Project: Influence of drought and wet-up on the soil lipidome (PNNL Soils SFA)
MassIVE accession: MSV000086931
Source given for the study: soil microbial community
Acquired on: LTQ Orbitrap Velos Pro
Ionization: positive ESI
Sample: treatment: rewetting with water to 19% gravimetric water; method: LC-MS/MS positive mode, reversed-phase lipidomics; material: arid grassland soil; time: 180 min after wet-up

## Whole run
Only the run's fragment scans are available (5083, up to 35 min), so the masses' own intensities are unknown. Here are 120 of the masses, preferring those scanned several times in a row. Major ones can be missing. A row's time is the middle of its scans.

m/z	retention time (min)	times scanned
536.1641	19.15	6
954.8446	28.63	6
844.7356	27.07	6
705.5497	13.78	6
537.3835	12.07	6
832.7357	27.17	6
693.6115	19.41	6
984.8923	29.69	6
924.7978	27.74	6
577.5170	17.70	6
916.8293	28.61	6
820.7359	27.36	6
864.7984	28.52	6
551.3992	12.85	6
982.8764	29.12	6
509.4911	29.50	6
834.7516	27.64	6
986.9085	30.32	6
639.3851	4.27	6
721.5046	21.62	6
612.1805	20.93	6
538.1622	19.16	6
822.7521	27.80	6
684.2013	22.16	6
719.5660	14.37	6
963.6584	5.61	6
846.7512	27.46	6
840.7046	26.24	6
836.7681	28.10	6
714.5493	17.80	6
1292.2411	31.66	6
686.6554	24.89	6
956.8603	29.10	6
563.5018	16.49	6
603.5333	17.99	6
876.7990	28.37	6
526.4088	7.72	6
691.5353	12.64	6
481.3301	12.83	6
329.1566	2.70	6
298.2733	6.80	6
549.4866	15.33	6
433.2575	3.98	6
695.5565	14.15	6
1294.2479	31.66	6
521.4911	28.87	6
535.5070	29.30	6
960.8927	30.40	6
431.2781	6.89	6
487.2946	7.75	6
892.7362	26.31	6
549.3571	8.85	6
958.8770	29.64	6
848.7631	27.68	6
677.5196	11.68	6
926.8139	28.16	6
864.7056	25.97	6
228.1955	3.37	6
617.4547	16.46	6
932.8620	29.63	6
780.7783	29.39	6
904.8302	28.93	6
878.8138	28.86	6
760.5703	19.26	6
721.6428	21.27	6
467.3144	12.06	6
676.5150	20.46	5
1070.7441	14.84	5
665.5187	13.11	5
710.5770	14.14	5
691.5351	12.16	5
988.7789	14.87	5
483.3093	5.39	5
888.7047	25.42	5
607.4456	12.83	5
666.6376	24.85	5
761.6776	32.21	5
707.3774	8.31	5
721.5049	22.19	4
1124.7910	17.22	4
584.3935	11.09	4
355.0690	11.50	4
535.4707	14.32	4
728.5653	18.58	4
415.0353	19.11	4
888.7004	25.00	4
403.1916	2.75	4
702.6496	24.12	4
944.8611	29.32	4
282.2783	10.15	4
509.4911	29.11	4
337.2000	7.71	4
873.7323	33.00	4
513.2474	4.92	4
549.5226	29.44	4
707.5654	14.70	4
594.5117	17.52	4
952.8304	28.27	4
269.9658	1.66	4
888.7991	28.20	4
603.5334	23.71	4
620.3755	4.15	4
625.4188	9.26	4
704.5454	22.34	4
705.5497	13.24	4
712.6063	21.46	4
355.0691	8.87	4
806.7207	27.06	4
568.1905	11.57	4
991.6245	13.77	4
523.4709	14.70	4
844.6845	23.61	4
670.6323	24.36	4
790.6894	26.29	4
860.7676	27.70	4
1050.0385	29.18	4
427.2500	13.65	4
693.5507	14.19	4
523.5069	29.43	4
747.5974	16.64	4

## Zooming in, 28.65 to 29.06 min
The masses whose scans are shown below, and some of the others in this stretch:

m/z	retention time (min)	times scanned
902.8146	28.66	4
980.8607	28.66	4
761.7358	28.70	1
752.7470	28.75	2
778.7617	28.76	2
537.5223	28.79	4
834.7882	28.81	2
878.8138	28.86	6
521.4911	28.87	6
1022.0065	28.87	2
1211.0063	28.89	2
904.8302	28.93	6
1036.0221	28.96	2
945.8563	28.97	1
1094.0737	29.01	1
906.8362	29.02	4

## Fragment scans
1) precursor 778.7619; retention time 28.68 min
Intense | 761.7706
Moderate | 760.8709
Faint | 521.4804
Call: Ion formula probably C50H100NO4+. A better scan would help confirm this. Some main peaks are unassigned, so the spectrum may be mixed.

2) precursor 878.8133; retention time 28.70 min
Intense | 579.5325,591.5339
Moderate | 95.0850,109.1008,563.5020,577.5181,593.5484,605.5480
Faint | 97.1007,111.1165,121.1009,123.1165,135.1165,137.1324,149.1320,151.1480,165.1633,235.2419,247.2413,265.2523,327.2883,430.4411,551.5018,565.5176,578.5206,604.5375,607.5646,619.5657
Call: Lipid: TG 52:1 (C55H104O6, [M+NH4]+). Sum composition; the individual chains are not resolved.
Peak formulas, by exact mass:
- 95.0850 C7H11+
- 97.1007 C7H13+
- 109.1008 C8H13+
- 111.1165 C8H15+
- 121.1009 C9H13+
- 123.1165 C9H15+
- 135.1165 C10H15+
- 137.1324 C10H17+
- 151.1480 C11H19+
- 265.2523 C18H33O+
- 327.2883 C20H39O3+
- 430.4411 C30H56N+
- 551.5018 C35H67O4+
- 563.5020 C36H67O4+
- 565.5176 C36H69O4+
- 577.5181 C37H69O4+
- 579.5325 C37H71O4+
- 591.5339 C38H71O4+
- 593.5484 C38H73O4+
- 605.5480 C39H73O4+
- 607.5646 C39H75O4+
- 619.5657 C40H75O4+

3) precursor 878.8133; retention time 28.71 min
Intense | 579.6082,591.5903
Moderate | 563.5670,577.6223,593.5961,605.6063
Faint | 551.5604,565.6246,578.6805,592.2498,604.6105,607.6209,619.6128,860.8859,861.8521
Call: Ion formula C55H108NO6+; adduct and structure open. A better scan would help confirm this. (p = 0.91).
Peak formulas, by exact mass:
- 565.6246 C39H81O+
- 579.6082 C39H79O2+

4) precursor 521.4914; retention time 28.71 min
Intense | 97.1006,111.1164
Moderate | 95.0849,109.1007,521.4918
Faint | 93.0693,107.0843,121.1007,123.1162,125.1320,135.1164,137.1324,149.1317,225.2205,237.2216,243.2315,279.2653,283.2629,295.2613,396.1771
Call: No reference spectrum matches. Candidate ion formulas, none certain: C34H65O3+ 0.86. Under C34H65O3+: assigned product ions: 283.2629 C18H35O2+, 237.2216 C16H29O+, 149.1317 C11H17+, 137.1324 C10H17+, 135.1164 C10H15+, 125.1320 C9H17+, 123.1162 C9H15+, 121.1007 C9H13+, 111.1164 C8H15+, 109.1007 C8H13+, 97.1006 C7H13+, 95.0849 C7H11+.

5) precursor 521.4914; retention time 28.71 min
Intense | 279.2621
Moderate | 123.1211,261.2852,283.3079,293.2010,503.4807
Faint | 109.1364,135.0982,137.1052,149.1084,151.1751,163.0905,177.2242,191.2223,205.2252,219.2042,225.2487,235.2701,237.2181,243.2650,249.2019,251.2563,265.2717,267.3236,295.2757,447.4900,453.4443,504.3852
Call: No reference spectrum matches. No formula scored well. Mass differences fit H2O to 503.4807.

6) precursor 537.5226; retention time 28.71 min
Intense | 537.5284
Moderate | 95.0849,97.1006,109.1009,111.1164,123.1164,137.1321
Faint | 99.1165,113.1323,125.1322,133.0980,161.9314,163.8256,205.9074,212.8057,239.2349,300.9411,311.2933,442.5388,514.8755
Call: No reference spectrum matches. Candidate ion formulas, none certain: C35H69O3+ 0.88. The first would be C35H68O3 as [M+H]+. Under C35H69O3+: assigned product ions: 311.2933 C20H39O2+, 137.1321 C10H17+, 125.1322 C9H17+, 123.1164 C9H15+, 113.1323 C8H17+, 111.1164 C8H15+, 109.1009 C8H13+, 99.1165 C7H15+, 97.1006 C7H13+, 95.0849 C7H11+.

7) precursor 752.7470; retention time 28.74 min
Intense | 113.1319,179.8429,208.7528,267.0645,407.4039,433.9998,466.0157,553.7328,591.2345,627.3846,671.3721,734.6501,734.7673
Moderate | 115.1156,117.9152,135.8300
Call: Ion formula probably C48H98NO4+. A better scan would help confirm this.

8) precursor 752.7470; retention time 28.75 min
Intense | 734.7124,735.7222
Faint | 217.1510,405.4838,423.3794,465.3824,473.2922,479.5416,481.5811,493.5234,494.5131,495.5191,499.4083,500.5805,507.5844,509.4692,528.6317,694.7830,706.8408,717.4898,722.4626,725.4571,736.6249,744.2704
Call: C48H98NO4+; most likely C48H94O4 as [M+NH4]+. No structure assigned. (p = 0.73).
Peak formulas, by exact mass:
- 507.5844 C36H75+
- 735.7222 C48H95O4+

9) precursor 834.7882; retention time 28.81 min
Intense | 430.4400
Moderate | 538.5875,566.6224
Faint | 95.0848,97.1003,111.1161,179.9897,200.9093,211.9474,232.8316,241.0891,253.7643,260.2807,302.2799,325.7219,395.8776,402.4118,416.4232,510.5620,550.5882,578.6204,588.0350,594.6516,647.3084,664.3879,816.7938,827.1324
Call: A weak lead: Cer 53:2;O4, C53H103NO5, [M+H]+. (p = 0.63).
Peak formulas, by exact mass:
- 95.0848 C7H11+
- 97.1003 C7H13+
- 111.1161 C8H15+
- 416.4232 C29H54N+
- 430.4400 C30H56N+
- 510.5620 C34H72NO+
- 550.5882 C37H76NO+
- 566.6224 C38H80NO+
- 578.6204 C39H80NO+
- 594.6516 C40H84NO+

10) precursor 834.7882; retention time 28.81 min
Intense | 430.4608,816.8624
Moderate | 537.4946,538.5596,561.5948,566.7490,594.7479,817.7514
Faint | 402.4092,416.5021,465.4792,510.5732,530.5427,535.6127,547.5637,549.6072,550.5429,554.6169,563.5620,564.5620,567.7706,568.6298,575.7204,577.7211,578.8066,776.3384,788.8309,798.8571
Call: Ion formula probably C53H104NO5+.

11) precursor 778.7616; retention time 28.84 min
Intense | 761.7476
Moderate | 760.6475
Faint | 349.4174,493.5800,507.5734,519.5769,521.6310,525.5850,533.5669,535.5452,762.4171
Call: Ion formula probably C50H100NO4+. A better scan would help confirm this. Some main peaks are unassigned, so the spectrum may be mixed.

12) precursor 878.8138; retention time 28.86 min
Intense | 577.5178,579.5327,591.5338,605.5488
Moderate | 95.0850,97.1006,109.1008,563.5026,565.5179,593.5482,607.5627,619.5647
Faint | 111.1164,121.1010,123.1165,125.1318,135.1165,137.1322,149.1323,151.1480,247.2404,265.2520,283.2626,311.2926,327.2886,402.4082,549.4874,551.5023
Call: triacylglycerol; TG 52:1; C55H104O6; [M+NH4]+.
Peak formulas, by exact mass:
- 95.0850 C7H11+
- 97.1006 C7H13+
- 109.1008 C8H13+
- 111.1164 C8H15+
- 121.1010 C9H13+
- 123.1165 C9H15+
- 125.1318 C9H17+
- 135.1165 C10H15+
- 137.1322 C10H17+
- 149.1323 C11H17+
- 151.1480 C11H19+
- 247.2404 C18H31+
- 265.2520 C18H33O+
- 283.2626 C18H35O2+
- 311.2926 C20H39O2+
- 327.2886 C20H39O3+
- 402.4082 C28H52N+
- 549.4874 C35H65O4+
- 551.5023 C35H67O4+
- 563.5026 C36H67O4+
- 565.5179 C36H69O4+
- 577.5178 C37H69O4+
- 579.5327 C37H71O4+
- 591.5338 C38H71O4+
- 593.5482 C38H73O4+
- 605.5488 C39H73O4+
- 607.5627 C39H75O4+
- 619.5647 C40H75O4+

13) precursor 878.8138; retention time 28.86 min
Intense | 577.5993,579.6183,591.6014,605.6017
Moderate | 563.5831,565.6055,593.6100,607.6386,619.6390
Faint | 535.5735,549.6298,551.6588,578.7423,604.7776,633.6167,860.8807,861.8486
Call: Ion formula probably C55H108NO6+.

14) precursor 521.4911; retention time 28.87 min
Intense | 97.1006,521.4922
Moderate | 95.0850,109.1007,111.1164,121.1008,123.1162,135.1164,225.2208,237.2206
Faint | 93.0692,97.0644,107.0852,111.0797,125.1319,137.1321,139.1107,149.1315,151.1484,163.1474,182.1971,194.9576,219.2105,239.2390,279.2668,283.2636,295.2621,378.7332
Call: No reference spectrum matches. Candidate ion formulas, none certain: C34H65O3+ 0.88. Under C34H65O3+: assigned ions: 295.2621 C19H35O2+, 283.2636 C18H35O2+, 279.2668 C19H35O+, 237.2206 C16H29O+, 225.2208 C15H29O+, 219.2105 C16H27+, 163.1474 C12H19+, 151.1484 C11H19+, 149.1315 C11H17+, 137.1321 C10H17+, 135.1164 C10H15+, 125.1319 C9H17+, 123.1162 C9H15+, 121.1008 C9H13+, 111.1164 C8H15+, 111.0797 C7H11O+, 109.1007 C8H13+, 107.0852 C8H11+, 97.1006 C7H13+, 97.0644 C6H9O+, 95.0850 C7H11+, 93.0692 C7H9+.

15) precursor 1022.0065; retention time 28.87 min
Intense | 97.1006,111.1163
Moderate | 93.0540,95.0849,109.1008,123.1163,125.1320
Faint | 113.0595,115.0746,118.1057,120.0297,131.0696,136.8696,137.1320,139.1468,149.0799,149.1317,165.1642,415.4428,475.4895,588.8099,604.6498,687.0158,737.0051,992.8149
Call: Tentatively CC1CCCCCCCCCCCCOCC(CO)OCCCCCCCCCCCCC(C)CCC(C)CCCCCCCCCCCCOCC(CO)OCCCCCCCCCCCCC(C)CC1 (C66H132O6, [M+H]+). (p = 0.52).
Chance of each structure for C66H132O6 [M+H]+:
- 52% CC1CCCCCCCCCCCCOCC(CO)OCCCCCCCCCCCCC(C)CCC(C)CCCCCCCCCCCCOCC(CO)OCCCCCCCCCCCCC(C)CC1
- 48% other
Peak formulas, by exact mass:
- 93.0540 C3H9O3+
- 95.0849 C7H11+
- 97.1006 C7H13+
- 109.1008 C8H13+
- 111.1163 C8H15+
- 113.0595 C6H9O2+
- 115.0746 C6H11O2+
- 123.1163 C9H15+
- 125.1320 C9H17+
- 131.0696 C6H11O3+
- 137.1320 C10H17+
- 149.0799 C6H13O4+
- 149.1317 C11H17+
- 165.1642 C12H21+

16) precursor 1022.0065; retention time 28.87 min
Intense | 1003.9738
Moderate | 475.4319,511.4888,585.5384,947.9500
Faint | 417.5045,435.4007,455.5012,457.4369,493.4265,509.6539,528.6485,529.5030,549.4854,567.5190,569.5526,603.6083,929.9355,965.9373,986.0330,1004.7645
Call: Ion formula probably C66H133O6+. A better scan would help confirm this. Some main peaks are unassigned, so the spectrum may be mixed.

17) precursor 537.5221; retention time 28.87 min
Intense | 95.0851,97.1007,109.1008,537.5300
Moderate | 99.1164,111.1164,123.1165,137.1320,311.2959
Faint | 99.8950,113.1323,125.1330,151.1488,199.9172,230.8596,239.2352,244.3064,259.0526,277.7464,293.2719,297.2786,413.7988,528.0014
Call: Ion formula probably C35H69O3+. A better scan would help confirm this. (p = 0.66).
Peak formulas, by exact mass:
- 95.0851 C7H11+
- 97.1007 C7H13+
- 99.1164 C7H15+
- 109.1008 C8H13+
- 111.1164 C8H15+
- 113.1323 C8H17+
- 123.1165 C9H15+
- 125.1330 C9H17+
- 137.1320 C10H17+
- 239.2352 C16H31O+
- 297.2786 C19H37O2+

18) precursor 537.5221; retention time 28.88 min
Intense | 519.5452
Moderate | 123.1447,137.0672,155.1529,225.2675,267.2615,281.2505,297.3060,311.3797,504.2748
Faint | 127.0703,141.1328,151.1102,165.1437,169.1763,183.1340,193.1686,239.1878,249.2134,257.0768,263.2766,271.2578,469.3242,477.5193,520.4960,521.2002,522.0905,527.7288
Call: Ion formula probably C35H69O3+. A better scan would help confirm this.

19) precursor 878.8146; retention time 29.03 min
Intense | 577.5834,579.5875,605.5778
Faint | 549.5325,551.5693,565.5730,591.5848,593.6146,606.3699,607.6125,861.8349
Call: Ion formula probably C55H108NO6+. A better scan would help confirm this.

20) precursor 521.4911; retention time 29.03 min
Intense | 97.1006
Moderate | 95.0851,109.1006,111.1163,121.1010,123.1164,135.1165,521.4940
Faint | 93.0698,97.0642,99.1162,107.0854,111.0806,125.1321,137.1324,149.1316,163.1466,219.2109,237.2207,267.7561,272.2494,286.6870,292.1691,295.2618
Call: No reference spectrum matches. Candidate ion formulas, none certain: C34H65O3+ 0.86. Under C34H65O3+: peaks explained: 295.2618 C19H35O2+, 237.2207 C16H29O+, 219.2109 C16H27+, 149.1316 C11H17+, 137.1324 C10H17+, 135.1165 C10H15+, 125.1321 C9H17+, 123.1164 C9H15+, 121.1010 C9H13+, 111.1163 C8H15+, 111.0806 C7H11O+, 109.1006 C8H13+, 107.0854 C8H11+, 99.1162 C7H15+, 97.1006 C7H13+, 97.0642 C6H9O+, 95.0851 C7H11+, 93.0698 C7H9+.

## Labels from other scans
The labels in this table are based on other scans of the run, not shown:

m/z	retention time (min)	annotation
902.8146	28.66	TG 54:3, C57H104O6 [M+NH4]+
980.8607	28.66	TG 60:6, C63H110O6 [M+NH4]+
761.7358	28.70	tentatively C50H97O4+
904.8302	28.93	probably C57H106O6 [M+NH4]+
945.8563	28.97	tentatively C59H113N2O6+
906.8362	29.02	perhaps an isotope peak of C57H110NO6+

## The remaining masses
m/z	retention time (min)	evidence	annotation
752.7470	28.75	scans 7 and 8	probably C48H94O4 [M+NH4]+
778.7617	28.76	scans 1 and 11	tentatively C50H100NO4+ (the spectrum may be mixed)
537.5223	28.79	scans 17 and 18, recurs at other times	tentatively C35H69O3+ (perhaps background, or a peak's tail)
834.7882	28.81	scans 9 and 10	tentatively Cer 53:2;O4, C53H103NO5 [M+H]+
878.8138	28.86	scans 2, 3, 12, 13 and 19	TG 52:1, C55H104O6 [M+NH4]+
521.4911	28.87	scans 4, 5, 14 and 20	unlabelled
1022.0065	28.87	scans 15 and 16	tentatively CC1CCCCCCCCCCCCOCC(CO)OCCCCCCCCCCCCC(C)CCC(C)CCCCCCCCCCCCOCC(CO)OCCCCCCCCCCCCC(C)CC1, C66H132O6 [M+H]+
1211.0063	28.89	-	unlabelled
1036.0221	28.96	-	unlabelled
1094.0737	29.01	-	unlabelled